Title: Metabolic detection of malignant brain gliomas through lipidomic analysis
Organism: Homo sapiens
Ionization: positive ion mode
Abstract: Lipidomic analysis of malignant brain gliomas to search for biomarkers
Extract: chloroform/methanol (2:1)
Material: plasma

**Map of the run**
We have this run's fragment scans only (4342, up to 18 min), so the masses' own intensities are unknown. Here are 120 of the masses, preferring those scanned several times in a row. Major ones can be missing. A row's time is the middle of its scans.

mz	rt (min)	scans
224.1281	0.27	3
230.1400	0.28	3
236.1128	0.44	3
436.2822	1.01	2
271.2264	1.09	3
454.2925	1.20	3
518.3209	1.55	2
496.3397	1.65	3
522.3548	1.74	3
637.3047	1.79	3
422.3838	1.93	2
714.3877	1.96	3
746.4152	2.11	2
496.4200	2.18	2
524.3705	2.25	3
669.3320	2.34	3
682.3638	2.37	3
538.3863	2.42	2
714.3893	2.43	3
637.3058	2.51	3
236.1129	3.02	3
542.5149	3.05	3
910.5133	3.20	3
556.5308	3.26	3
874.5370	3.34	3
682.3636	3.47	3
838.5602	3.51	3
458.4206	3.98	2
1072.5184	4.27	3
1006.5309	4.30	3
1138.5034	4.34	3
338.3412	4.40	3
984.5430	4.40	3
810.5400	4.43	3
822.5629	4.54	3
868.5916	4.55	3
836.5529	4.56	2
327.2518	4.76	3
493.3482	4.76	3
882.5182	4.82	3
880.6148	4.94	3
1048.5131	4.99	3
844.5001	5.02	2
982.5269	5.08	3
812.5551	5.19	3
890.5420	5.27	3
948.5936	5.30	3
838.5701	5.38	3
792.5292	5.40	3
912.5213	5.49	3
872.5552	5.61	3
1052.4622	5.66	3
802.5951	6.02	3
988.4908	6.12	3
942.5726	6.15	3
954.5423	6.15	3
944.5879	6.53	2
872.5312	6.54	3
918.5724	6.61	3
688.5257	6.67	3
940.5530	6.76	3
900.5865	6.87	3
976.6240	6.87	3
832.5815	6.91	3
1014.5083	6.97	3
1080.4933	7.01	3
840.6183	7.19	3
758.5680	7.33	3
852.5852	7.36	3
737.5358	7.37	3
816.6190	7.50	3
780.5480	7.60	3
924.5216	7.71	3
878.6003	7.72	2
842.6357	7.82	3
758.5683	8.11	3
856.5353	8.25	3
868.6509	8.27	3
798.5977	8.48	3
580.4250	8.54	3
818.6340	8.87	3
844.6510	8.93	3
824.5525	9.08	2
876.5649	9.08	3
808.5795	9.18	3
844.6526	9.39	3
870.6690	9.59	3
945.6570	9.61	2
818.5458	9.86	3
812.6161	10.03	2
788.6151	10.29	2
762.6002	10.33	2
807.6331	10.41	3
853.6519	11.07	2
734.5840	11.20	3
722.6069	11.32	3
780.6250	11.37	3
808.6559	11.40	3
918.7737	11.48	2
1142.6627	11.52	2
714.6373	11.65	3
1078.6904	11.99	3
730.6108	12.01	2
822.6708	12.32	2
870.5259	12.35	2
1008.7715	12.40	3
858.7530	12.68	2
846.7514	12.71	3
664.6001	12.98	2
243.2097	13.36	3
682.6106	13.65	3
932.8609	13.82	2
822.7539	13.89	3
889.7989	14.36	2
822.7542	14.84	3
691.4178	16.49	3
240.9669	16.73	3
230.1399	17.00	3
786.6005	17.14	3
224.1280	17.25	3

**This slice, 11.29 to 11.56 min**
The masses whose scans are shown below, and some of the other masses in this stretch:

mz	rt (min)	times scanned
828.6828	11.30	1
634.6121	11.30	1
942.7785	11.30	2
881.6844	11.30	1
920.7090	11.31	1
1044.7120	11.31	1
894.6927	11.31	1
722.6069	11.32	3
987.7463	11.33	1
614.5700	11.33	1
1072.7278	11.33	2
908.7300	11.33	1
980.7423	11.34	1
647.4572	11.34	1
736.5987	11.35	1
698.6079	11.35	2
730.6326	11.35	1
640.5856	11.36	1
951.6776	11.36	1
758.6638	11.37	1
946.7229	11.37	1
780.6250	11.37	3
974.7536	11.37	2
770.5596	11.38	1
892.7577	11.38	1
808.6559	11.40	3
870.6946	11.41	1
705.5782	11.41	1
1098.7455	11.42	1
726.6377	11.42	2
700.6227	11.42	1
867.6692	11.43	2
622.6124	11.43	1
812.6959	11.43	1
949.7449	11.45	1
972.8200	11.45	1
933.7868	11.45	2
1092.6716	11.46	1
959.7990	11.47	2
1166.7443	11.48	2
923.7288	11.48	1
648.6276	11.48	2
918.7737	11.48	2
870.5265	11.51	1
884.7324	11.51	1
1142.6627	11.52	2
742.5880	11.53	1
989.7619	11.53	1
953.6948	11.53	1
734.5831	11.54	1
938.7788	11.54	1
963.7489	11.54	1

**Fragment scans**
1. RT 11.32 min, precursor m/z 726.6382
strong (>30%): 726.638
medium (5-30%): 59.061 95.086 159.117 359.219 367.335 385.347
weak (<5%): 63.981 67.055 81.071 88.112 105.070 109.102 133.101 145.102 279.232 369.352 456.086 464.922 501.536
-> Ion formula probably C47H84NO4+.
Fragment ions:
m/z 726.638 C47H84NO4+ (precursor)
m/z 385.347 C27H45O+
m/z 369.352 C27H45+
m/z 367.335 C27H43+
m/z 279.232 C18H31O2+
m/z 159.117 C12H15+
m/z 145.102 C11H13+
m/z 133.101 C10H13+
m/z 109.102 C8H13+
m/z 105.070 C8H9+
m/z 95.086 C7H11+
m/z 81.071 C6H9+
m/z 67.055 C5H7+

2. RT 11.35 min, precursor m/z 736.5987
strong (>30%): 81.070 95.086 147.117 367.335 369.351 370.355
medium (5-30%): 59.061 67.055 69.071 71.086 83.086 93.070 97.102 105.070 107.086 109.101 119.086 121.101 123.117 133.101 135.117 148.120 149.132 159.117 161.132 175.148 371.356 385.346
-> Ion formula probably C42H83NNaO7+. Another ion of the same compound would help confirm this.
Fragment ions:
m/z 175.148 C13H19+
m/z 161.132 C12H17+
m/z 159.117 C12H15+
m/z 149.132 C11H17+
m/z 147.117 C11H15+
m/z 135.117 C10H15+
m/z 133.101 C10H13+
m/z 123.117 C9H15+
m/z 121.101 C9H13+
m/z 119.086 C9H11+
m/z 109.101 C8H13+
m/z 107.086 C8H11+
m/z 105.070 C8H9+
m/z 97.102 C7H13+
m/z 95.086 C7H11+
m/z 93.070 C7H9+
m/z 83.086 C6H11+
m/z 81.070 C6H9+
m/z 71.086 C5H11+
m/z 69.071 C5H9+
m/z 67.055 C5H7+

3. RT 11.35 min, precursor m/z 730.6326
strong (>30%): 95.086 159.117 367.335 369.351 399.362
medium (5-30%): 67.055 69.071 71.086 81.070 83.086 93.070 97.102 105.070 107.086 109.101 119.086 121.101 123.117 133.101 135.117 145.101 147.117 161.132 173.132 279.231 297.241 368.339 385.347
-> C46H84NO5+; most likely C46H80O5 as [M+NH4]+. No structure assigned.
Fragment ions:
m/z 399.362 C28H47O+
m/z 385.347 C27H45O+
m/z 369.351 C27H45+
m/z 367.335 C27H43+
m/z 279.231 C18H31O2+
m/z 173.132 C13H17+
m/z 161.132 C12H17+
m/z 159.117 C12H15+
m/z 147.117 C11H15+
m/z 145.101 C11H13+
m/z 135.117 C10H15+
m/z 133.101 C10H13+
m/z 123.117 C9H15+
m/z 121.101 C9H13+
m/z 119.086 C9H11+
m/z 109.101 C8H13+
m/z 107.086 C8H11+
m/z 105.070 C8H9+
m/z 97.102 C7H13+
m/z 95.086 C7H11+
m/z 93.070 C7H9+
m/z 83.086 C6H11+
m/z 81.070 C6H9+
m/z 71.086 C5H11+
m/z 69.071 C5H9+
m/z 67.055 C5H7+

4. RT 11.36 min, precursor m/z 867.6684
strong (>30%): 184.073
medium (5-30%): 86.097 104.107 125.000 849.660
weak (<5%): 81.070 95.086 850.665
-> Losses from the precursor: H2O to 849.660. By mass alone: 104.107 C5H14NO+, 86.097 C5H12N+. No confident formula. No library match.

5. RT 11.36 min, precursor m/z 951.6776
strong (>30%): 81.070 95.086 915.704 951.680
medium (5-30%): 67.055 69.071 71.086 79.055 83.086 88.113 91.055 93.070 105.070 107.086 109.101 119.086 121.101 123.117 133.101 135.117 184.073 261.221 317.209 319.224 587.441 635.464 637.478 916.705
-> Losses from the precursor: HCl to 915.704. By mass alone: 135.117 C10H15+, 123.117 C9H15+, 121.101 C9H13+, 119.086 C9H11+, 109.101 C8H13+, 107.086 C8H11+, 105.070 C8H9+, 95.086 C7H11+, 93.070 C7H9+, 91.055 C7H7+, 88.113 C5H14N+, 83.086 C6H11+, 81.070 C6H9+, 79.055 C6H7+, 71.086 C5H11+, 69.071 C5H9+, 67.055 C5H7+. No confident formula. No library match.

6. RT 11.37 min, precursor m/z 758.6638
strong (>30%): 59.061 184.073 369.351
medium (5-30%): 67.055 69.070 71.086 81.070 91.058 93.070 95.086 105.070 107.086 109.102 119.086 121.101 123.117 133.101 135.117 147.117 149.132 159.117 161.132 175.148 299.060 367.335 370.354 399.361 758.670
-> By mass alone: 135.117 C10H15+, 133.101 C10H13+, 123.117 C9H15+, 121.101 C9H13+, 119.086 C9H11+, 109.102 C8H13+, 107.086 C8H11+, 105.070 C8H9+, 95.086 C7H11+, 93.070 C7H9+, 81.070 C6H9+, 71.086 C5H11+, 69.070 C5H9+, 67.055 C5H7+, 59.061 C2H7N2+. No confident formula. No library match.

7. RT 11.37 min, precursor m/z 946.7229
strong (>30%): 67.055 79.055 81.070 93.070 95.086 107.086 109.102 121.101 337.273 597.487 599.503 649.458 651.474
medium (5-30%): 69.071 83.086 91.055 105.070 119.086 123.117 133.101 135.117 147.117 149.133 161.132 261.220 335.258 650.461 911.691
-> Losses from the precursor: H2O + NH3 to 911.691. By mass alone: 149.133 C11H17+, 147.117 C11H15+, 135.117 C10H15+, 133.101 C10H13+, 123.117 C9H15+, 121.101 C9H13+, 119.086 C9H11+, 109.102 C8H13+, 107.086 C8H11+, 105.070 C8H9+, 95.086 C7H11+, 93.070 C7H9+, 91.055 C7H7+, 83.086 C6H11+, 81.070 C6H9+, 79.055 C6H7+, 69.071 C5H9+, 67.055 C5H7+. No confident formula. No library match.

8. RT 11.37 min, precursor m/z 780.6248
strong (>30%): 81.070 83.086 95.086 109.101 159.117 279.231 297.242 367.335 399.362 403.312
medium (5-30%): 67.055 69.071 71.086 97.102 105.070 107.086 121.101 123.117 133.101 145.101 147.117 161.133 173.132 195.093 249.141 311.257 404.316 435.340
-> By mass alone: 161.133 C12H17+, 123.117 C9H15+, 121.101 C9H13+, 109.101 C8H13+, 107.086 C8H11+, 105.070 C8H9+, 97.102 C7H13+, 95.086 C7H11+, 83.086 C6H11+, 81.070 C6H9+, 71.086 C5H11+, 69.071 C5H9+, 67.055 C5H7+. No confident formula. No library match.

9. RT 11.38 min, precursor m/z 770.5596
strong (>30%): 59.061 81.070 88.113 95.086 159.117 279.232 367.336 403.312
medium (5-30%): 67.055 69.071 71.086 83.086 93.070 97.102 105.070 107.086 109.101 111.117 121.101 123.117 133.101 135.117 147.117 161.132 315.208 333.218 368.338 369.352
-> By mass alone: 135.117 C10H15+, 123.117 C9H15+, 121.101 C9H13+, 111.117 C8H15+, 109.101 C8H13+, 107.086 C8H11+, 105.070 C8H9+, 97.102 C7H13+, 95.086 C7H11+, 93.070 C7H9+, 88.113 C5H14N+, 83.086 C6H11+, 81.070 C6H9+, 71.086 C5H11+, 69.071 C5H9+, 67.055 C5H7+, 59.061 C2H7N2+. No confident formula. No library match.

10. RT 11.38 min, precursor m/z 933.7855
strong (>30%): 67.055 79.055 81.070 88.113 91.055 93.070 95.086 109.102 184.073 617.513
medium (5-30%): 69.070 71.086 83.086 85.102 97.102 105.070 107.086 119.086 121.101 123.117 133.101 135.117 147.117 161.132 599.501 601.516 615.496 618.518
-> By mass alone: 147.117 C11H15+, 135.117 C10H15+, 133.101 C10H13+, 123.117 C9H15+, 121.101 C9H13+, 119.086 C9H11+, 109.102 C8H13+, 107.086 C8H11+, 105.070 C8H9+, 97.102 C7H13+, 95.086 C7H11+, 93.070 C7H9+, 91.055 C7H7+, 88.113 C5H14N+, 85.102 C6H13+, 83.086 C6H11+, 81.070 C6H9+, 79.055 C6H7+, 71.086 C5H11+, 69.070 C5H9+, 67.055 C5H7+. No confident formula. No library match.

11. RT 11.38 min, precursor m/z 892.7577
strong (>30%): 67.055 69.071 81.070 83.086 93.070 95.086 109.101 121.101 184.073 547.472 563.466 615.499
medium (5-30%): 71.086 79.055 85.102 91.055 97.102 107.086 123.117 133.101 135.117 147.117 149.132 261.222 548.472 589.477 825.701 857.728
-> Losses from the precursor: H2O + NH3 to 857.728. By mass alone: 147.117 C11H15+, 135.117 C10H15+, 133.101 C10H13+, 123.117 C9H15+, 121.101 C9H13+, 109.101 C8H13+, 107.086 C8H11+, 97.102 C7H13+, 95.086 C7H11+, 93.070 C7H9+, 91.055 C7H7+, 85.102 C6H13+, 83.086 C6H11+, 81.070 C6H9+, 79.055 C6H7+, 71.086 C5H11+, 69.071 C5H9+, 67.055 C5H7+. No confident formula. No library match.

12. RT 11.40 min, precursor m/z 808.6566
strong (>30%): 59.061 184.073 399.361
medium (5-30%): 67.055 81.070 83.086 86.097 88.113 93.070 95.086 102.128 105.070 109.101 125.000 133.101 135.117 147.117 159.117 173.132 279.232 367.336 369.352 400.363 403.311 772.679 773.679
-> By mass alone: 133.101 C10H13+, 109.101 C8H13+, 105.070 C8H9+, 102.128 C6H16N+, 95.086 C7H11+, 93.070 C7H9+, 88.113 C5H14N+, 86.097 C5H12N+, 83.086 C6H11+, 81.070 C6H9+, 67.055 C5H7+, 59.061 C2H7N2+. No confident formula. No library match.

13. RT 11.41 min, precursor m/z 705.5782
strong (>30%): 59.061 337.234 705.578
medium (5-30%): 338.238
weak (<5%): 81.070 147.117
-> C45H78NaO4+; most likely C45H78O4 as [M+Na]+. No structure assigned. Class: Steroids and steroid derivatives.
Fragment ions:
m/z 705.578 C45H78NaO4+ (precursor)
m/z 337.234 C18H34NaO4+
m/z 147.117 C11H15+
m/z 81.070 C6H9+

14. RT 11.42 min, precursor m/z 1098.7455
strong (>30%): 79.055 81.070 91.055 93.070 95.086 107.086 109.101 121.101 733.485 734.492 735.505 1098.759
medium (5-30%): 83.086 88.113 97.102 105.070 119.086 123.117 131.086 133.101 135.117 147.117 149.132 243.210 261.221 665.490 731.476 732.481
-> By mass alone: 135.117 C10H15+, 133.101 C10H13+, 131.086 C10H11+, 123.117 C9H15+, 121.101 C9H13+, 119.086 C9H11+, 109.101 C8H13+, 107.086 C8H11+, 105.070 C8H9+, 97.102 C7H13+, 95.086 C7H11+, 93.070 C7H9+, 91.055 C7H7+, 88.113 C5H14N+, 83.086 C6H11+, 81.070 C6H9+, 79.055 C6H7+. No confident formula. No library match.

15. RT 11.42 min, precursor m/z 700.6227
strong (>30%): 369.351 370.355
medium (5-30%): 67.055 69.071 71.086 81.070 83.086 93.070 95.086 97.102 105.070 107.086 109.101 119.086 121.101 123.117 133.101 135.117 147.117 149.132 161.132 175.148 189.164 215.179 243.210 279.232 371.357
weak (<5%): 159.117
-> Appears at about the same time as scan 13, and together they fit one molecule, C45H78O4, as [M+Na]+ there and [M+NH4]+ here. That would make the ion C45H82NO4+.
Fragment ions:
m/z 369.351 C27H45+
m/z 279.232 C18H31O2+
m/z 243.210 C18H27+
m/z 215.179 C16H23+
m/z 189.164 C14H21+
m/z 175.148 C13H19+
m/z 161.132 C12H17+
m/z 159.117 C12H15+
m/z 149.132 C11H17+
m/z 147.117 C11H15+
m/z 135.117 C10H15+
m/z 133.101 C10H13+
m/z 123.117 C9H15+
m/z 121.101 C9H13+
m/z 119.086 C9H11+
m/z 109.101 C8H13+
m/z 107.086 C8H11+
m/z 105.070 C8H9+
m/z 97.102 C7H13+
m/z 95.086 C7H11+
m/z 93.070 C7H9+
m/z 83.086 C6H11+
m/z 81.070 C6H9+
m/z 71.086 C5H11+
m/z 69.071 C5H9+
m/z 67.055 C5H7+

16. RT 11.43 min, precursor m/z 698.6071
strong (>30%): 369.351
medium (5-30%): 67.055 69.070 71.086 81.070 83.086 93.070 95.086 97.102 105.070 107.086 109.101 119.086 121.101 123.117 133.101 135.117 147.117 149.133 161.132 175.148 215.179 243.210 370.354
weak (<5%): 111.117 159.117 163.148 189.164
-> C45H80NO4+; most likely C45H76O4 as [M+NH4]+. No structure assigned.
Fragment ions:
m/z 369.351 C27H45+
m/z 243.210 C18H27+
m/z 215.179 C16H23+
m/z 189.164 C14H21+
m/z 175.148 C13H19+
m/z 163.148 C12H19+
m/z 161.132 C12H17+
m/z 159.117 C12H15+
m/z 149.133 C11H17+
m/z 147.117 C11H15+
m/z 135.117 C10H15+
m/z 133.101 C10H13+
m/z 123.117 C9H15+
m/z 121.101 C9H13+
m/z 119.086 C9H11+
m/z 111.117 C8H15+
m/z 109.101 C8H13+
m/z 107.086 C8H11+
m/z 105.070 C8H9+
m/z 97.102 C7H13+
m/z 95.086 C7H11+
m/z 93.070 C7H9+
m/z 83.086 C6H11+
m/z 81.070 C6H9+
m/z 71.086 C5H11+
m/z 69.070 C5H9+
m/z 67.055 C5H7+

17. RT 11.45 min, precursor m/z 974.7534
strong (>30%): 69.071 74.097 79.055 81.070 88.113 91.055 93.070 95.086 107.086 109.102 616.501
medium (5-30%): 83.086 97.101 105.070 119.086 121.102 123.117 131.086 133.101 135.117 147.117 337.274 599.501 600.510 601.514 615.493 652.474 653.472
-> C54H104NO13+; most likely C54H103NO13 as [M+H]+. No structure assigned. A better scan would help confirm this.
Fragment ions:
m/z 337.274 C21H37O3+
m/z 147.117 C11H15+
m/z 135.117 C10H15+
m/z 133.101 C10H13+
m/z 131.086 C10H11+
m/z 123.117 C9H15+
m/z 121.102 C9H13+
m/z 119.086 C9H11+
m/z 109.102 C8H13+
m/z 107.086 C8H11+
m/z 105.070 C8H9+
m/z 97.101 C7H13+
m/z 95.086 C7H11+
m/z 93.070 C7H9+
m/z 91.055 C7H7+
m/z 88.113 C5H14N+
m/z 83.086 C6H11+
m/z 81.070 C6H9+
m/z 79.055 C6H7+
m/z 74.097 C4H12N+
m/z 69.071 C5H9+

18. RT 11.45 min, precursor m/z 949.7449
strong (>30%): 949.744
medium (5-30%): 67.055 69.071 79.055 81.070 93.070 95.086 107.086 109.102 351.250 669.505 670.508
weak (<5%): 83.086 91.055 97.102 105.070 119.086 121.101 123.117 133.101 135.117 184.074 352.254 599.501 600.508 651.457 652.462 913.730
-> Ion formula probably C58H102NaO8+. Another ion of the same compound would help confirm this.
Fragment ions:
m/z 949.744 C58H102NaO8+ (precursor)
m/z 669.505 C40H70NaO6+
m/z 651.457 C39H64NaO6+
m/z 351.250 C19H36NaO4+
m/z 135.117 C10H15+
m/z 133.101 C10H13+
m/z 123.117 C9H15+
m/z 121.101 C9H13+
m/z 119.086 C9H11+
m/z 109.102 C8H13+
m/z 107.086 C8H11+
m/z 105.070 C8H9+
m/z 97.102 C7H13+
m/z 95.086 C7H11+
m/z 93.070 C7H9+
m/z 91.055 C7H7+
m/z 83.086 C6H11+
m/z 81.070 C6H9+
m/z 79.055 C6H7+
m/z 69.071 C5H9+
m/z 67.055 C5H7+

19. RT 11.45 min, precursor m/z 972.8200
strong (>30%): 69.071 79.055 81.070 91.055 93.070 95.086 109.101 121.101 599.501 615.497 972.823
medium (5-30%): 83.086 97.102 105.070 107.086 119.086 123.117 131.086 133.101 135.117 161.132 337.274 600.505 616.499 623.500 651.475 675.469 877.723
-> By mass alone: 135.117 C10H15+, 131.086 C10H11+, 123.117 C9H15+, 121.101 C9H13+, 119.086 C9H11+, 109.101 C8H13+, 107.086 C8H11+, 105.070 C8H9+, 97.102 C7H13+, 95.086 C7H11+, 93.070 C7H9+, 91.055 C7H7+, 83.086 C6H11+, 81.070 C6H9+, 79.055 C6H7+, 69.071 C5H9+. No confident formula. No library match.

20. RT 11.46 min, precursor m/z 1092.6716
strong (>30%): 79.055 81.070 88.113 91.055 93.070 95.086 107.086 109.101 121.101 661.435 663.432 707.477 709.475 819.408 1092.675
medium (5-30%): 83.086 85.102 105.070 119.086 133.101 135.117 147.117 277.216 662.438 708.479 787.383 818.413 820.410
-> By mass alone: 133.101 C10H13+, 121.101 C9H13+, 119.086 C9H11+, 109.101 C8H13+, 107.086 C8H11+, 105.070 C8H9+, 95.086 C7H11+, 93.070 C7H9+, 91.055 C7H7+, 88.113 C5H14N+, 85.102 C6H13+, 83.086 C6H11+, 81.070 C6H9+, 79.055 C6H7+. No confident formula. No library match.

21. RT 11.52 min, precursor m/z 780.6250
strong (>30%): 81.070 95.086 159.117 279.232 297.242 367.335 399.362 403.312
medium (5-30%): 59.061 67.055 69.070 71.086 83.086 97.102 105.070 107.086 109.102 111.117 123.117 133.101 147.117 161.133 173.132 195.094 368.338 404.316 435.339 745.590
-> Losses from the precursor: H2O + NH3 to 745.590. By mass alone: 161.133 C12H17+, 123.117 C9H15+, 111.117 C8H15+, 109.102 C8H13+, 107.086 C8H11+, 105.070 C8H9+, 97.102 C7H13+, 95.086 C7H11+, 83.086 C6H11+, 81.070 C6H9+, 71.086 C5H11+, 69.070 C5H9+, 67.055 C5H7+, 59.061 C2H7N2+. No confident formula. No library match.

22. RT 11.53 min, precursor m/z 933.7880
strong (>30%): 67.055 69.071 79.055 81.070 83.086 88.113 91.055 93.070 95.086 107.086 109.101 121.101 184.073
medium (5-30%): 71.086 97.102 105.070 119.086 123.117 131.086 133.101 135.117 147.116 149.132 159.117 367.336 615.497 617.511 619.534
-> By mass alone: 133.101 C10H13+, 131.086 C10H11+, 123.117 C9H15+, 121.101 C9H13+, 119.086 C9H11+, 109.101 C8H13+, 107.086 C8H11+, 105.070 C8H9+, 97.102 C7H13+, 95.086 C7H11+, 93.070 C7H9+, 91.055 C7H7+, 88.113 C5H14N+, 83.086 C6H11+, 81.070 C6H9+, 79.055 C6H7+, 71.086 C5H11+, 69.071 C5H9+, 67.055 C5H7+. No confident formula. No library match.

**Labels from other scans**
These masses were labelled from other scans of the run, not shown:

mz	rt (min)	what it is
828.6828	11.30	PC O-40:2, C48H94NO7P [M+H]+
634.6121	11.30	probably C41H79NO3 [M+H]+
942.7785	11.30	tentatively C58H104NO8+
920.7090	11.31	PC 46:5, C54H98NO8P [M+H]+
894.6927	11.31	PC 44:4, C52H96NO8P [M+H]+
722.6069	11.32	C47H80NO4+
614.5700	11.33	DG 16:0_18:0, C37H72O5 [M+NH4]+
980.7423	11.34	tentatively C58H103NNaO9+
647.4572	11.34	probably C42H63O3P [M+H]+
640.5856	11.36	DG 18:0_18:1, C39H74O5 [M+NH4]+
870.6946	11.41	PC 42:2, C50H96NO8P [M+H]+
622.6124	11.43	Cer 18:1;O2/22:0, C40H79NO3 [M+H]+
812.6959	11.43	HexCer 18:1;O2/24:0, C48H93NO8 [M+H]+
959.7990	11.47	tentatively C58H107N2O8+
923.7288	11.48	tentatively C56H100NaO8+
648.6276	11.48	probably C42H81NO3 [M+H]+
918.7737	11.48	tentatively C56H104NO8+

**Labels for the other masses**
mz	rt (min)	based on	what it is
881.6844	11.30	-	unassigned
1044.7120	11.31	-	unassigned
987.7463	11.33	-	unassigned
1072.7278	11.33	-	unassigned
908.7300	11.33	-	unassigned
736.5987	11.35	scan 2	tentatively C42H83NNaO7+
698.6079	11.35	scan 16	probably C45H76O4 [M+NH4]+
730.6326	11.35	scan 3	probably C46H80O5 [M+NH4]+
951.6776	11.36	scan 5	unassigned
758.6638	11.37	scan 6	unassigned
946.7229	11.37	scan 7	unassigned
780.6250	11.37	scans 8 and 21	unassigned
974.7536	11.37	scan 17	probably C54H103NO13 [M+H]+
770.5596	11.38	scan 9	unassigned
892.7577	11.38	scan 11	unassigned
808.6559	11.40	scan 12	unassigned
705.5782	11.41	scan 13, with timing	probably [M+Na]+ of the molecule that gives 700.6227 (C45H78O4)
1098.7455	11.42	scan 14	unassigned
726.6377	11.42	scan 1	tentatively C47H84NO4+
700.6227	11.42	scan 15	probably C45H78O4 [M+NH4]+
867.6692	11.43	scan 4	unassigned
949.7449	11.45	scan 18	tentatively C58H102NaO8+
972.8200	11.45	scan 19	unassigned
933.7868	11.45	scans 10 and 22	unassigned
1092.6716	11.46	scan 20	unassigned
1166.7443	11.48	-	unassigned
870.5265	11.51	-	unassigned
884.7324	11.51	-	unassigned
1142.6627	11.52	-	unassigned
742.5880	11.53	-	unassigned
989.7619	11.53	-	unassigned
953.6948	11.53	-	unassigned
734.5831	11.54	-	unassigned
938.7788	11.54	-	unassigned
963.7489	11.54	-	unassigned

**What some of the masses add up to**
- At 11.42 min, 2 masses probably come from one molecule, C45H78O4: 700.6227 [M+NH4]+ and 705.5782 [M+Na]+.